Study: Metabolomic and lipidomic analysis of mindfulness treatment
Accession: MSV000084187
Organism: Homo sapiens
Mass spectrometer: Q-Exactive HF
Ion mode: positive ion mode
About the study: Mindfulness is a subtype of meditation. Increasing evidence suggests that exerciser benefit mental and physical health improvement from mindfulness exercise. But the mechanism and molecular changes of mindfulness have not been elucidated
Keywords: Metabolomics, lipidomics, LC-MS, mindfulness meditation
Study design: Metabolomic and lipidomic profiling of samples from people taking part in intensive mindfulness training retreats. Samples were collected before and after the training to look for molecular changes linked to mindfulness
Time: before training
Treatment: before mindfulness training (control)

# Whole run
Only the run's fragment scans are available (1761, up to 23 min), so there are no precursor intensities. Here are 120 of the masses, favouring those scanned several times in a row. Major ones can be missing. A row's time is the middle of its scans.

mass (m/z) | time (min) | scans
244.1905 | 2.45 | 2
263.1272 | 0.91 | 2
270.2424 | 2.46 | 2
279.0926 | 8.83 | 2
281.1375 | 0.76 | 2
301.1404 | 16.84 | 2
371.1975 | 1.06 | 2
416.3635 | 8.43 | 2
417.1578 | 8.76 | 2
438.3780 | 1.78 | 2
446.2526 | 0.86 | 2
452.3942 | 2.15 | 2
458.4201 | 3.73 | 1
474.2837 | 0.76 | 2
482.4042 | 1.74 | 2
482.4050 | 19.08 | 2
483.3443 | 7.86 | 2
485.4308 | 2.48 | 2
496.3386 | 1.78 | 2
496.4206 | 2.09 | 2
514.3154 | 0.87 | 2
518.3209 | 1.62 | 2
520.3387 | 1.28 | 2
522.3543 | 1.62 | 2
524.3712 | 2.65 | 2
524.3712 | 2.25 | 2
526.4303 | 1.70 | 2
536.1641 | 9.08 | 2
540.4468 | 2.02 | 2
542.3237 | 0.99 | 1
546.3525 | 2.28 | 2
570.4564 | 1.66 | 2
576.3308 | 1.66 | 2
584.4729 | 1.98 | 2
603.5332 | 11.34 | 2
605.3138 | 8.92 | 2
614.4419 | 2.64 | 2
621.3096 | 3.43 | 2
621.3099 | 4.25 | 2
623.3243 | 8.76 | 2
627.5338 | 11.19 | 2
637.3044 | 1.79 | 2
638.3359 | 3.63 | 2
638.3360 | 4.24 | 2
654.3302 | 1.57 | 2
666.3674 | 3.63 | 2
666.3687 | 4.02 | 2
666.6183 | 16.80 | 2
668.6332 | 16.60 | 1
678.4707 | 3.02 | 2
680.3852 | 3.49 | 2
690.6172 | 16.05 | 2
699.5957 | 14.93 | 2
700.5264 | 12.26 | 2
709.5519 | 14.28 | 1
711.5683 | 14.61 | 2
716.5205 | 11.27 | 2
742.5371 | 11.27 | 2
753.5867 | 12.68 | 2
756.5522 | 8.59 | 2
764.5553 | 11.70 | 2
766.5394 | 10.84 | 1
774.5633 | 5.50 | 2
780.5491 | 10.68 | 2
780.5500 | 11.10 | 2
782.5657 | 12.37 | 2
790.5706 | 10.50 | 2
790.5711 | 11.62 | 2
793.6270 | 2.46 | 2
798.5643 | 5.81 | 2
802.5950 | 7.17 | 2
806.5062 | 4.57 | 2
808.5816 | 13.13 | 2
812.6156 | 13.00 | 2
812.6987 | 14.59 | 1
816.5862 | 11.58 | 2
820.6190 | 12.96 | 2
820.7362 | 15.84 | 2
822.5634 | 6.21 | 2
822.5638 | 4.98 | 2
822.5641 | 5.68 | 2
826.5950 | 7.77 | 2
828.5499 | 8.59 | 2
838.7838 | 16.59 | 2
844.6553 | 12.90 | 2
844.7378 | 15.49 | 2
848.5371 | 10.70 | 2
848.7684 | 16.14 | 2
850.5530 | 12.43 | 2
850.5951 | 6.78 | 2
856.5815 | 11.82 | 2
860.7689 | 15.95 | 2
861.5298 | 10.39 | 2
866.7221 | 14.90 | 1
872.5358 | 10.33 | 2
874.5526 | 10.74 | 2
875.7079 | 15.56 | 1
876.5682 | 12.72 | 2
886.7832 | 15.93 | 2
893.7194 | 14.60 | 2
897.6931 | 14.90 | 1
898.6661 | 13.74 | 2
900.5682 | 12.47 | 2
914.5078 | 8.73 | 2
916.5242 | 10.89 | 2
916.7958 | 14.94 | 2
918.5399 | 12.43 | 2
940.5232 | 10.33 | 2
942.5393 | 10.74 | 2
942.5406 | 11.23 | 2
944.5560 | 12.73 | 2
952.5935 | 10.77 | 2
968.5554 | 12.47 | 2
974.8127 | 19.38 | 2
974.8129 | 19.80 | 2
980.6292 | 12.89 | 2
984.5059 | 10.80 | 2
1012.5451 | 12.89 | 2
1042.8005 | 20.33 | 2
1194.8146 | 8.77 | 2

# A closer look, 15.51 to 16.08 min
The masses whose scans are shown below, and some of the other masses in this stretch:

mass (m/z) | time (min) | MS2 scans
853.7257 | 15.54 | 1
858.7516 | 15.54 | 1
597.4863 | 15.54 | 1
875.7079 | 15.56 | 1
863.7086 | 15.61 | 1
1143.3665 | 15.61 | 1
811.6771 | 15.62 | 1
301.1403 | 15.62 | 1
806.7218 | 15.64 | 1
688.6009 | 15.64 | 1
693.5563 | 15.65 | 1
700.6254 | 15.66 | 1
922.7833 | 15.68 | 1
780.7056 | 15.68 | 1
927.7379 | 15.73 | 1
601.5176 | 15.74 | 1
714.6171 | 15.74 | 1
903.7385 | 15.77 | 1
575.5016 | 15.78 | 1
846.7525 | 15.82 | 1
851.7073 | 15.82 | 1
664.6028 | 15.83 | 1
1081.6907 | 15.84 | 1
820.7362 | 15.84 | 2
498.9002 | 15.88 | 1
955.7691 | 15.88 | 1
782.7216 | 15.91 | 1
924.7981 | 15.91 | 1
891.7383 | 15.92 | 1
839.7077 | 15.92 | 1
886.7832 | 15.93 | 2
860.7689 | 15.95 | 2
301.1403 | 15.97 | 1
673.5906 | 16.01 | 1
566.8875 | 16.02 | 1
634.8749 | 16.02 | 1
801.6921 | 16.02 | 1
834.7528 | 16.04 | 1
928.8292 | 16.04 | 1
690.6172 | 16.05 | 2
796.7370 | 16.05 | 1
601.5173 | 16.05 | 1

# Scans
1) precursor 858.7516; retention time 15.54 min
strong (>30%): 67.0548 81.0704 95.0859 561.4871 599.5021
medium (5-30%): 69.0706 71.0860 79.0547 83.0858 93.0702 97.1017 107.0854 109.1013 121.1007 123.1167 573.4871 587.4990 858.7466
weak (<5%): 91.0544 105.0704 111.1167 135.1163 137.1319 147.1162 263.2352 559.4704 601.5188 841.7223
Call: Level 3: TG 51:4 | C54H96O6 | [M+NH4]+.
Fragment ions:
  67.0548 C5H7+
  69.0706 C5H9+
  71.0860 C5H11+
  79.0547 C6H7+
  81.0704 C6H9+
  83.0858 C6H11+
  93.0702 C7H9+
  95.0859 C7H11+
  97.1017 C7H13+
  105.0704 C8H9+
  107.0854 C8H11+
  109.1013 C8H13+
  111.1167 C8H15+
  121.1007 C9H13+
  123.1167 C9H15+
  135.1163 C10H15+
  561.4871 C36H65O4+
  573.4871 C37H65O4+
  599.5021 C39H67O4+
  858.7466 C54H100NO6+ precursor

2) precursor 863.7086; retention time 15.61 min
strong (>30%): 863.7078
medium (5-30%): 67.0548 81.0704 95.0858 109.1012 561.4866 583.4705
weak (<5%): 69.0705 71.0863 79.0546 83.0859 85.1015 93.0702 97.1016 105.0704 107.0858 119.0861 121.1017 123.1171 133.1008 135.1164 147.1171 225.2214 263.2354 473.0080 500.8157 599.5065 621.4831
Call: Elutes with scan 1, and together they fit one molecule, C54H96O6, as [M+NH4]+ there and [M+Na]+ here. The ion is then C54H96NaO6+.
Fragment ions:
  67.0548 C5H7+
  69.0705 C5H9+
  71.0863 C5H11+
  79.0546 C6H7+
  81.0704 C6H9+
  83.0859 C6H11+
  85.1015 C6H13+
  93.0702 C7H9+
  95.0858 C7H11+
  97.1016 C7H13+
  105.0704 C8H9+
  107.0858 C8H11+
  109.1012 C8H13+
  119.0861 C9H11+
  121.1017 C9H13+
  123.1171 C9H15+
  133.1008 C10H13+
  135.1164 C10H15+
  147.1171 C11H15+
  225.2214 C15H29O+
  263.2354 C16H32NaO+
  583.4705 C36H64NaO4+
  599.5065 C39H67O4+
  863.7078 C54H96NaO6+ precursor

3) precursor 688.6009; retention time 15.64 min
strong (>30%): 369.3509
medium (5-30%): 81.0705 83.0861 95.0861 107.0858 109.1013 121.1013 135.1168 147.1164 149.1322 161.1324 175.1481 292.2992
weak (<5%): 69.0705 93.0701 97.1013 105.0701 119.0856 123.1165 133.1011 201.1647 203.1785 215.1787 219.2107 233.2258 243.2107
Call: cholesteryl ester; CE 20:5; C47H74O2; [M+NH4]+. Double-bond position and branching are not determined.
Fragment ions:
  69.0705 C5H9+
  81.0705 C6H9+
  83.0861 C6H11+
  95.0861 C7H11+
  97.1013 C7H13+
  107.0858 C8H11+
  109.1013 C8H13+
  119.0856 C9H11+
  121.1013 C9H13+
  133.1011 C10H13+
  135.1168 C10H15+
  147.1164 C11H15+
  149.1322 C11H17+
  161.1324 C12H17+
  175.1481 C13H19+
  243.2107 C18H27+
  292.2992 C20H38N+
  369.3509 C27H45+

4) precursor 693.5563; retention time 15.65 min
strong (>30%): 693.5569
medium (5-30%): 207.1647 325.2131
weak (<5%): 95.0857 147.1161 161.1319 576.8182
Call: Appears at about the same time as scan 3, and the two masses fit one molecule, C47H74O2, as [M+NH4]+ there and [M+Na]+ here. A weak lead: CE 20:5, C47H74O2, [M+Na]+. This ion alone may not settle the call. (p = 0.53).
Fragment ions:
  95.0857 C7H11+
  161.1319 C12H17+
  325.2131 C20H30NaO2+
  693.5569 C47H74NaO2+ precursor

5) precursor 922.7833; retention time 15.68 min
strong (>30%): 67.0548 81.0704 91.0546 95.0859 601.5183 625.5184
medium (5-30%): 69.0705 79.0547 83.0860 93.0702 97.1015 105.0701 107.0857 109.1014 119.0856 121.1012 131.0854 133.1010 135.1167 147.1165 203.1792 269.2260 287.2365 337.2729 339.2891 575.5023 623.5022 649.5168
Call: triacylglycerol; TG 56:7; C59H100O6; [M+NH4]+. Only the total of carbons and double bonds is known.
Fragment ions:
  67.0548 C5H7+
  69.0705 C5H9+
  79.0547 C6H7+
  81.0704 C6H9+
  83.0860 C6H11+
  91.0546 C7H7+
  93.0702 C7H9+
  95.0859 C7H11+
  97.1015 C7H13+
  105.0701 C8H9+
  107.0857 C8H11+
  109.1014 C8H13+
  119.0856 C9H11+
  121.1012 C9H13+
  131.0854 C10H11+
  133.1010 C10H13+
  135.1167 C10H15+
  147.1165 C11H15+
  203.1792 C15H23+
  269.2260 C20H29+
  287.2365 C20H31O+
  339.2891 C21H39O3+
  575.5023 C37H67O4+
  601.5183 C39H69O4+
  623.5022 C41H67O4+
  625.5184 C41H69O4+

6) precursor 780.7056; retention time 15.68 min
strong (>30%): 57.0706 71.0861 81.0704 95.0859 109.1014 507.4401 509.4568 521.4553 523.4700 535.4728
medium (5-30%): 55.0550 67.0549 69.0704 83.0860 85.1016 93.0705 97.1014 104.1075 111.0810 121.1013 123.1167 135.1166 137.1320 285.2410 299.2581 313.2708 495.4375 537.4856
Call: Lipid: TG 45:1 (C48H90O6, [M+NH4]+).
Fragment ions:
  55.0550 C4H7+
  57.0706 C4H9+
  67.0549 C5H7+
  69.0704 C5H9+
  71.0861 C5H11+
  81.0704 C6H9+
  83.0860 C6H11+
  85.1016 C6H13+
  93.0705 C7H9+
  95.0859 C7H11+
  97.1014 C7H13+
  109.1014 C8H13+
  111.0810 C7H11O+
  121.1013 C9H13+
  123.1167 C9H15+
  135.1166 C10H15+
  137.1320 C10H17+
  299.2581 C18H35O3+
  507.4401 C32H59O4+
  509.4568 C32H61O4+
  521.4553 C33H61O4+
  535.4728 C34H63O4+

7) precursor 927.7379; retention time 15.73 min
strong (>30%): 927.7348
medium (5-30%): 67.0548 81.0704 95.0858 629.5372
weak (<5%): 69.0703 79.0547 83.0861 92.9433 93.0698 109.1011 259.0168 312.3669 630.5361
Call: Appears at about the same time as scan 5, and the two masses fit one molecule, C59H100O6, as [M+NH4]+ there and [M+Na]+ here. From this scan alone: Fragments with one fitting formula: 109.1011 C8H13+, 95.0858 C7H11+, 93.0698 C7H9+, 83.0861 C6H11+, 81.0704 C6H9+, 79.0547 C6H7+, 69.0703 C5H9+, 67.0548 C5H7+. No confident formula. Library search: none.

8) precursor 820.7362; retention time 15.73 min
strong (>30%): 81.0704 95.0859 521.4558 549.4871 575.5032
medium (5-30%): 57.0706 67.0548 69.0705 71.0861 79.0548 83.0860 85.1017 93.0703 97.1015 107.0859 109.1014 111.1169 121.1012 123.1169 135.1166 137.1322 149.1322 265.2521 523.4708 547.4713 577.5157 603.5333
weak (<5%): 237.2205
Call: Lipid: TG 48:2 (C51H94O6, [M+NH4]+).
Fragment ions:
  57.0706 C4H9+
  67.0548 C5H7+
  69.0705 C5H9+
  71.0861 C5H11+
  79.0548 C6H7+
  81.0704 C6H9+
  83.0860 C6H11+
  85.1017 C6H13+
  93.0703 C7H9+
  95.0859 C7H11+
  97.1015 C7H13+
  107.0859 C8H11+
  109.1014 C8H13+
  111.1169 C8H15+
  121.1012 C9H13+
  123.1169 C9H15+
  135.1166 C10H15+
  137.1322 C10H17+
  149.1322 C11H17+
  265.2521 C18H33O+
  521.4558 C33H61O4+
  547.4713 C35H63O4+
  549.4871 C35H65O4+
  575.5032 C37H67O4+
  603.5333 C39H71O4+

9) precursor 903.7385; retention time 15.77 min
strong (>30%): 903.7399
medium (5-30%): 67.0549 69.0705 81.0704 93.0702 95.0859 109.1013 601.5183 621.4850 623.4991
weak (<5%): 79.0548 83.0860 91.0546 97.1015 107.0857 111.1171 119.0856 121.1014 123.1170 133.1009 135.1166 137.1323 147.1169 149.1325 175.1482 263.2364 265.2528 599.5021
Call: Likely formula C57H100O6 ([M+Na]+, ion C57H100NaO6+). (p = 0.91). Likely class: Glycerolipids.
Fragment ions:
  67.0549 C5H7+
  69.0705 C5H9+
  79.0548 C6H7+
  81.0704 C6H9+
  83.0860 C6H11+
  91.0546 C7H7+
  93.0702 C7H9+
  95.0859 C7H11+
  97.1015 C7H13+
  107.0857 C8H11+
  109.1013 C8H13+
  111.1171 C8H15+
  119.0856 C9H11+
  121.1014 C9H13+
  123.1170 C9H15+
  133.1009 C10H13+
  135.1166 C10H15+
  137.1323 C10H17+
  147.1169 C11H15+
  149.1325 C11H17+
  175.1482 C13H19+
  265.2528 C18H33O+
  621.4850 C39H66NaO4+
  903.7399 C57H100NaO6+ precursor

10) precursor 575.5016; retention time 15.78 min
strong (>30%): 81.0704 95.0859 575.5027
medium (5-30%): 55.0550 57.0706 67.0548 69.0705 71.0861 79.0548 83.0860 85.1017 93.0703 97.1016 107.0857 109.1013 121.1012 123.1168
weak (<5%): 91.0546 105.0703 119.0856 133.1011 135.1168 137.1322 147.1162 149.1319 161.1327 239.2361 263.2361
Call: Ion formula C37H67O4+; adduct and structure open. (p = 1.00). Likely class: Glycerolipids.
Fragment ions:
  55.0550 C4H7+
  57.0706 C4H9+
  67.0548 C5H7+
  69.0705 C5H9+
  71.0861 C5H11+
  79.0548 C6H7+
  81.0704 C6H9+
  83.0860 C6H11+
  85.1017 C6H13+
  91.0546 C7H7+
  93.0703 C7H9+
  95.0859 C7H11+
  97.1016 C7H13+
  105.0703 C8H9+
  107.0857 C8H11+
  109.1013 C8H13+
  119.0856 C9H11+
  121.1012 C9H13+
  123.1168 C9H15+
  133.1011 C10H13+
  135.1168 C10H15+
  137.1322 C10H17+
  149.1319 C11H17+
  161.1327 C12H17+
  575.5027 C37H67O4+ precursor

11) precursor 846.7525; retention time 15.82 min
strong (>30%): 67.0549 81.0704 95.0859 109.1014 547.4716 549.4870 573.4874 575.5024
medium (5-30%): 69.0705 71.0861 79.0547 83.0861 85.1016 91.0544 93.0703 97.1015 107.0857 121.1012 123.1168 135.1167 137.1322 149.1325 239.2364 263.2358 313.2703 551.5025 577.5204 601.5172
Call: Lipid: TG 50:3 (C53H96O6, [M+NH4]+). Sum composition; the individual chains are not resolved.
Fragment ions:
  67.0549 C5H7+
  69.0705 C5H9+
  71.0861 C5H11+
  79.0547 C6H7+
  81.0704 C6H9+
  83.0861 C6H11+
  85.1016 C6H13+
  91.0544 C7H7+
  93.0703 C7H9+
  95.0859 C7H11+
  97.1015 C7H13+
  107.0857 C8H11+
  109.1014 C8H13+
  121.1012 C9H13+
  123.1168 C9H15+
  135.1167 C10H15+
  137.1322 C10H17+
  149.1325 C11H17+
  239.2364 C16H31O+
  547.4716 C35H63O4+
  549.4870 C35H65O4+
  551.5025 C35H67O4+
  573.4874 C37H65O4+
  575.5024 C37H67O4+
  577.5204 C37H69O4+

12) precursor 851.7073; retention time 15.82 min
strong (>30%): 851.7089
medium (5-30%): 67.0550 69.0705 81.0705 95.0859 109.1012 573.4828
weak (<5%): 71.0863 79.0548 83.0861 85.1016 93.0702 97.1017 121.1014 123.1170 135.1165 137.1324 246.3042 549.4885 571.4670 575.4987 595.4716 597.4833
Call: Comes out with scan 11, and together they fit one molecule, C53H96O6, as [M+NH4]+ there and [M+Na]+ here. So this ion is probably C53H96NaO6+.
Fragment ions:
  67.0550 C5H7+
  69.0705 C5H9+
  71.0863 C5H11+
  79.0548 C6H7+
  81.0705 C6H9+
  83.0861 C6H11+
  85.1016 C6H13+
  93.0702 C7H9+
  95.0859 C7H11+
  97.1017 C7H13+
  109.1012 C8H13+
  121.1014 C9H13+
  123.1170 C9H15+
  135.1165 C10H15+
  137.1324 C10H17+
  595.4716 C37H64NaO4+
  851.7089 C53H96NaO6+ precursor

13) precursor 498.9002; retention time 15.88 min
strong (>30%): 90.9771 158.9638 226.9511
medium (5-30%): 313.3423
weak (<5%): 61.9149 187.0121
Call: Likely salt cluster ion. (p = 0.96)

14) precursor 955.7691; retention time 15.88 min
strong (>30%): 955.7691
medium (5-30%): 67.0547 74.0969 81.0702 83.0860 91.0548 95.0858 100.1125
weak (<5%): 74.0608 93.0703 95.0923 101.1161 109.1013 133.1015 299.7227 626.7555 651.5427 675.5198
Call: Fragments with one fitting formula: 133.1015 C10H13+, 109.1013 C8H13+, 100.1125 C6H14N+, 95.0858 C7H11+, 93.0703 C7H9+, 91.0548 C7H7+, 83.0860 C6H11+, 81.0702 C6H9+, 74.0969 C4H12N+, 74.0608 C3H8NO+, 67.0547 C5H7+. Often a marker: 91.0548 (benzyl or tropylium); isomers are possible. No confident formula. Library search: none.

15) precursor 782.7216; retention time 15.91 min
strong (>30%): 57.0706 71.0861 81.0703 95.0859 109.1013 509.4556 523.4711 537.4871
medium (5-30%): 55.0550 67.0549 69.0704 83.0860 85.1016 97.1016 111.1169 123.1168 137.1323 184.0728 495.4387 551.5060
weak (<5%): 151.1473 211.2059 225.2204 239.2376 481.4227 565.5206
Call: [M+NH4]+ of TG 45:0, C48H92O6 (rule-based lipid annotation).
Fragment ions:
  55.0550 C4H7+
  57.0706 C4H9+
  67.0549 C5H7+
  69.0704 C5H9+
  71.0861 C5H11+
  81.0703 C6H9+
  83.0860 C6H11+
  85.1016 C6H13+
  95.0859 C7H11+
  97.1016 C7H13+
  109.1013 C8H13+
  111.1169 C8H15+
  123.1168 C9H15+
  137.1323 C10H17+
  211.2059 C14H27O+
  509.4556 C32H61O4+
  523.4711 C33H63O4+
  537.4871 C34H65O4+
  551.5060 C35H67O4+

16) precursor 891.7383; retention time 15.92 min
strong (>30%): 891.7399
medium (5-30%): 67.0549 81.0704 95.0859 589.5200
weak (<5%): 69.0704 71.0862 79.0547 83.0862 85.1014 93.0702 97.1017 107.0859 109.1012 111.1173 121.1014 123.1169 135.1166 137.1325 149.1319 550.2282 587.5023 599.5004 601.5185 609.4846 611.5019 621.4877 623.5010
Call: Best ion formula, uncertain: C56H100NaO6+.
Fragment ions:
  67.0549 C5H7+
  69.0704 C5H9+
  71.0862 C5H11+
  79.0547 C6H7+
  81.0704 C6H9+
  83.0862 C6H11+
  85.1014 C6H13+
  93.0702 C7H9+
  95.0859 C7H11+
  97.1017 C7H13+
  107.0859 C8H11+
  109.1012 C8H13+
  111.1173 C8H15+
  121.1014 C9H13+
  123.1169 C9H15+
  135.1166 C10H15+
  137.1325 C10H17+
  149.1319 C11H17+
  599.5004 C37H68NaO4+
  609.4846 C38H66NaO4+
  611.5019 C38H68NaO4+
  621.4877 C39H66NaO4+
  623.5010 C39H68NaO4+
  891.7399 C56H100NaO6+ precursor

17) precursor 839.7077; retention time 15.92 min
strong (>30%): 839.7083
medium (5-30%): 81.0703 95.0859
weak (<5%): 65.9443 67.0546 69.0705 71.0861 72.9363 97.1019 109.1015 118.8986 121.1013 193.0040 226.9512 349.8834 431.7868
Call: Likely formula C52H96O6 ([M+Na]+, ion C52H96NaO6+). (p = 0.82). Likely class: Glycerolipids. A better scan would help confirm this.
Fragment ions:
  67.0546 C5H7+
  69.0705 C5H9+
  71.0861 C5H11+
  81.0703 C6H9+
  95.0859 C7H11+
  97.1019 C7H13+
  109.1015 C8H13+
  121.1013 C9H13+
  839.7083 C52H96NaO6+ precursor

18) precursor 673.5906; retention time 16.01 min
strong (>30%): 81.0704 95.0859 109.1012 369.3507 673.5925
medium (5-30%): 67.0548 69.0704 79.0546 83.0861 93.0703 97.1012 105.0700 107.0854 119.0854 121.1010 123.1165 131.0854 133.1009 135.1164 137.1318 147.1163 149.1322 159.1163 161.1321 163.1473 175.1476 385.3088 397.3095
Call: Probably CE 20:4, C47H76O2, as [M+H]+. (p = 0.84).
Fragment ions:
  67.0548 C5H7+
  69.0704 C5H9+
  79.0546 C6H7+
  81.0704 C6H9+
  83.0861 C6H11+
  93.0703 C7H9+
  95.0859 C7H11+
  97.1012 C7H13+
  105.0700 C8H9+
  107.0854 C8H11+
  109.1012 C8H13+
  119.0854 C9H11+
  121.1010 C9H13+
  123.1165 C9H15+
  131.0854 C10H11+
  133.1009 C10H13+
  135.1164 C10H15+
  147.1163 C11H15+
  149.1322 C11H17+
  159.1163 C12H15+
  161.1321 C12H17+
  397.3095 C27H41O2+
  673.5925 C47H77O2+ precursor

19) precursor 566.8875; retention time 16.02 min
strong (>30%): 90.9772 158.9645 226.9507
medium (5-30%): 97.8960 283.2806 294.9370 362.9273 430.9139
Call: Likely salt cluster ion. (p = 0.80)

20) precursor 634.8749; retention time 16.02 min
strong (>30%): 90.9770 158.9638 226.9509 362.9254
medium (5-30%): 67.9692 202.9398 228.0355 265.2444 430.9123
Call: Likely salt cluster ion. (p = 0.80)

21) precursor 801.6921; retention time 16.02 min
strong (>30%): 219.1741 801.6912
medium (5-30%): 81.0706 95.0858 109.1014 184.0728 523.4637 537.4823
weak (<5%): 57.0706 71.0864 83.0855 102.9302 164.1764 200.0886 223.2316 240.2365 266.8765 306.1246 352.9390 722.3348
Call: Fragments with one fitting formula: 109.1014 C8H13+, 95.0858 C7H11+, 83.0855 C6H11+, 81.0706 C6H9+, 71.0864 C5H11+, 57.0706 C4H9+. No confident formula. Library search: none.

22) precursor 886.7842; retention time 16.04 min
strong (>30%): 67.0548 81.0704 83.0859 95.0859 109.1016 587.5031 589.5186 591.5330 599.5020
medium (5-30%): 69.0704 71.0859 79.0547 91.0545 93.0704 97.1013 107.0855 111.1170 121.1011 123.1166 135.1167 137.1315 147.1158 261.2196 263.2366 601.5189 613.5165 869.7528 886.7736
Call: Lipid: TG 53:4 (C56H100O6, [M+NH4]+).
Fragment ions:
  67.0548 C5H7+
  69.0704 C5H9+
  71.0859 C5H11+
  79.0547 C6H7+
  81.0704 C6H9+
  83.0859 C6H11+
  91.0545 C7H7+
  93.0704 C7H9+
  95.0859 C7H11+
  97.1013 C7H13+
  107.0855 C8H11+
  109.1016 C8H13+
  111.1170 C8H15+
  121.1011 C9H13+
  123.1166 C9H15+
  135.1167 C10H15+
  263.2366 C18H31O+
  587.5031 C38H67O4+
  589.5186 C38H69O4+
  601.5189 C39H69O4+

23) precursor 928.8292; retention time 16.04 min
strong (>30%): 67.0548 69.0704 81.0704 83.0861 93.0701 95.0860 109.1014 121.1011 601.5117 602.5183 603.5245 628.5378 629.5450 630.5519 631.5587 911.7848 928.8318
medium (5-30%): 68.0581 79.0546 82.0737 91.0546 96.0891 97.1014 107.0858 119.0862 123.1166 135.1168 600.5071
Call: Best ion formula, uncertain: C59H110NO6+. (p = 0.65).
Fragment ions:
  67.0548 C5H7+
  69.0704 C5H9+
  79.0546 C6H7+
  81.0704 C6H9+
  83.0861 C6H11+
  91.0546 C7H7+
  93.0701 C7H9+
  95.0860 C7H11+
  97.1014 C7H13+
  107.0858 C8H11+
  109.1014 C8H13+
  119.0862 C9H11+
  121.1011 C9H13+
  123.1166 C9H15+
  135.1168 C10H15+
  602.5183 C38H68NO4+
  603.5245 C38H69NO4+•
  928.8318 C59H110NO6+ precursor

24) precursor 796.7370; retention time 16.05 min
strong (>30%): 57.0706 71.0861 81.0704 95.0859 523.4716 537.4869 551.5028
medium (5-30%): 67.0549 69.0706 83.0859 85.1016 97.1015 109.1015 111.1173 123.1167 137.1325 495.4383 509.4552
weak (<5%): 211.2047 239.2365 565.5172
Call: Level 3: TG 46:0 | C49H94O6 | [M+NH4]+. Sum composition; the individual chains are not resolved.
Fragment ions:
  57.0706 C4H9+
  67.0549 C5H7+
  69.0706 C5H9+
  71.0861 C5H11+
  81.0704 C6H9+
  83.0859 C6H11+
  85.1016 C6H13+
  95.0859 C7H11+
  97.1015 C7H13+
  109.1015 C8H13+
  111.1173 C8H15+
  123.1167 C9H15+
  137.1325 C10H17+
  523.4716 C33H63O4+
  537.4869 C34H65O4+
  551.5028 C35H67O4+

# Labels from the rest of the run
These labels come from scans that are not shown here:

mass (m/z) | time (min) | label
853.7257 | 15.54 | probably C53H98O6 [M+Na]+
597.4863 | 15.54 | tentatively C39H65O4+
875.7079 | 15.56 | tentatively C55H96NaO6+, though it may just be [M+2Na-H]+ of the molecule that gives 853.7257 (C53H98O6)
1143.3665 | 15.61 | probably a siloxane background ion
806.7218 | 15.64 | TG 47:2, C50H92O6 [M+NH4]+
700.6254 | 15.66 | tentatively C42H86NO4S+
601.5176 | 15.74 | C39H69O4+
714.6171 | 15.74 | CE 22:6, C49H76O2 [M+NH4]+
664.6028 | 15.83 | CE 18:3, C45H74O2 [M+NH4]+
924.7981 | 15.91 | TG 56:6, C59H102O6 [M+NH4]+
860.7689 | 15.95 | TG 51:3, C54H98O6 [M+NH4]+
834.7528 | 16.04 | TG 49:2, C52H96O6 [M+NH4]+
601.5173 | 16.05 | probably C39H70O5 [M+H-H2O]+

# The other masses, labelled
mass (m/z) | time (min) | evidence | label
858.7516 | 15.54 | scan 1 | TG 51:4, C54H96O6 [M+NH4]+
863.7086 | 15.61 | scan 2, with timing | probably [M+Na]+ of the molecule that gives 858.7516 (TG 51:4)
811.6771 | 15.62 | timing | probably [M+Na]+ of the molecule that gives 806.7218 (TG 47:2)
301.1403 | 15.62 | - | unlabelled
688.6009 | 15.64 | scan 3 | CE 20:5, C47H74O2 [M+NH4]+
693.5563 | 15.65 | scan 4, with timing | probably [M+Na]+ of the molecule that gives 688.6009 (CE 20:5)
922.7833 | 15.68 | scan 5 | TG 56:7, C59H100O6 [M+NH4]+
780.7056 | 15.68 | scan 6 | TG 45:1, C48H90O6 [M+NH4]+
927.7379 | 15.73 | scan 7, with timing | probably [M+Na]+ of the molecule that gives 922.7833 (TG 56:7)
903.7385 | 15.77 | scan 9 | probably C57H100O6 [M+Na]+
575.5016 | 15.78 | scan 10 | C37H67O4+
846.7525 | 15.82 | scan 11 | TG 50:3, C53H96O6 [M+NH4]+
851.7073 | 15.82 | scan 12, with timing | probably [M+Na]+ of the molecule that gives 846.7525 (TG 50:3)
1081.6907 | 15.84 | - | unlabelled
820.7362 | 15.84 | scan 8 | TG 48:2, C51H94O6 [M+NH4]+
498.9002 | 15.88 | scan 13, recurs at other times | probably a salt cluster ion (perhaps background, or a peak's tail)
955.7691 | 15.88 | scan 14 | unlabelled
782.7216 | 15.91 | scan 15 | TG 45:0, C48H92O6 [M+NH4]+
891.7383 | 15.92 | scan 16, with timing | probably [M+Na]+ of the molecule that gives 886.7832 (TG 53:4)
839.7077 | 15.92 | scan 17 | probably C52H96O6 [M+Na]+
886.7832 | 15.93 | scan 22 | TG 53:4, C56H100O6 [M+NH4]+
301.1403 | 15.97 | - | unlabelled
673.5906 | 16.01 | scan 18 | likely CE 20:4, C47H76O2 [M+H]+
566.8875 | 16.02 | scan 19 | probably a salt cluster ion
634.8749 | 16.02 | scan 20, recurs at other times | probably a salt cluster ion (perhaps background, or a peak's tail)
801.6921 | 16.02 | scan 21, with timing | probably [M+Na]+ of the molecule that gives 796.7370 (TG 46:0)
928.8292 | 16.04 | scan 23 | tentatively C59H110NO6+
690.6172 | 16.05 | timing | probably [M+NH4]+ of the molecule that gives 673.5906 (likely CE 20:4)
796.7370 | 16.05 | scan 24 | TG 46:0, C49H94O6 [M+NH4]+

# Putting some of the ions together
- At 15.54 min, 2 masses probably come from one molecule, TG 51:4 (C54H96O6): 858.7516 [M+NH4]+ and 863.7086 [M+Na]+.
- At 15.64 min, 2 masses probably come from one molecule, TG 47:2 (C50H92O6): 806.7218 [M+NH4]+ and 811.6771 [M+Na]+.
- At 15.64 min, 2 masses probably come from one molecule, CE 20:5 (C47H74O2): 688.6009 [M+NH4]+ and 693.5563 [M+Na]+.
- At 15.68 min, 2 masses probably come from one molecule, TG 56:7 (C59H100O6): 922.7833 [M+NH4]+ and 927.7379 [M+Na]+.
- At 15.82 min, 2 masses probably come from one molecule, TG 50:3 (C53H96O6): 846.7525 [M+NH4]+ and 851.7073 [M+Na]+.
- At 15.93 min, 2 masses probably come from one molecule, TG 53:4 (C56H100O6): 886.7832 [M+NH4]+ and 891.7383 [M+Na]+.
- At 16.01 min, 2 masses probably come from one molecule, likely CE 20:4 (C47H76O2): 673.5906 [M+H]+ and 690.6172 [M+NH4]+.
- At 16.05 min, 2 masses probably come from one molecule, TG 46:0 (C49H94O6): 796.7370 [M+NH4]+ and 801.6921 [M+Na]+.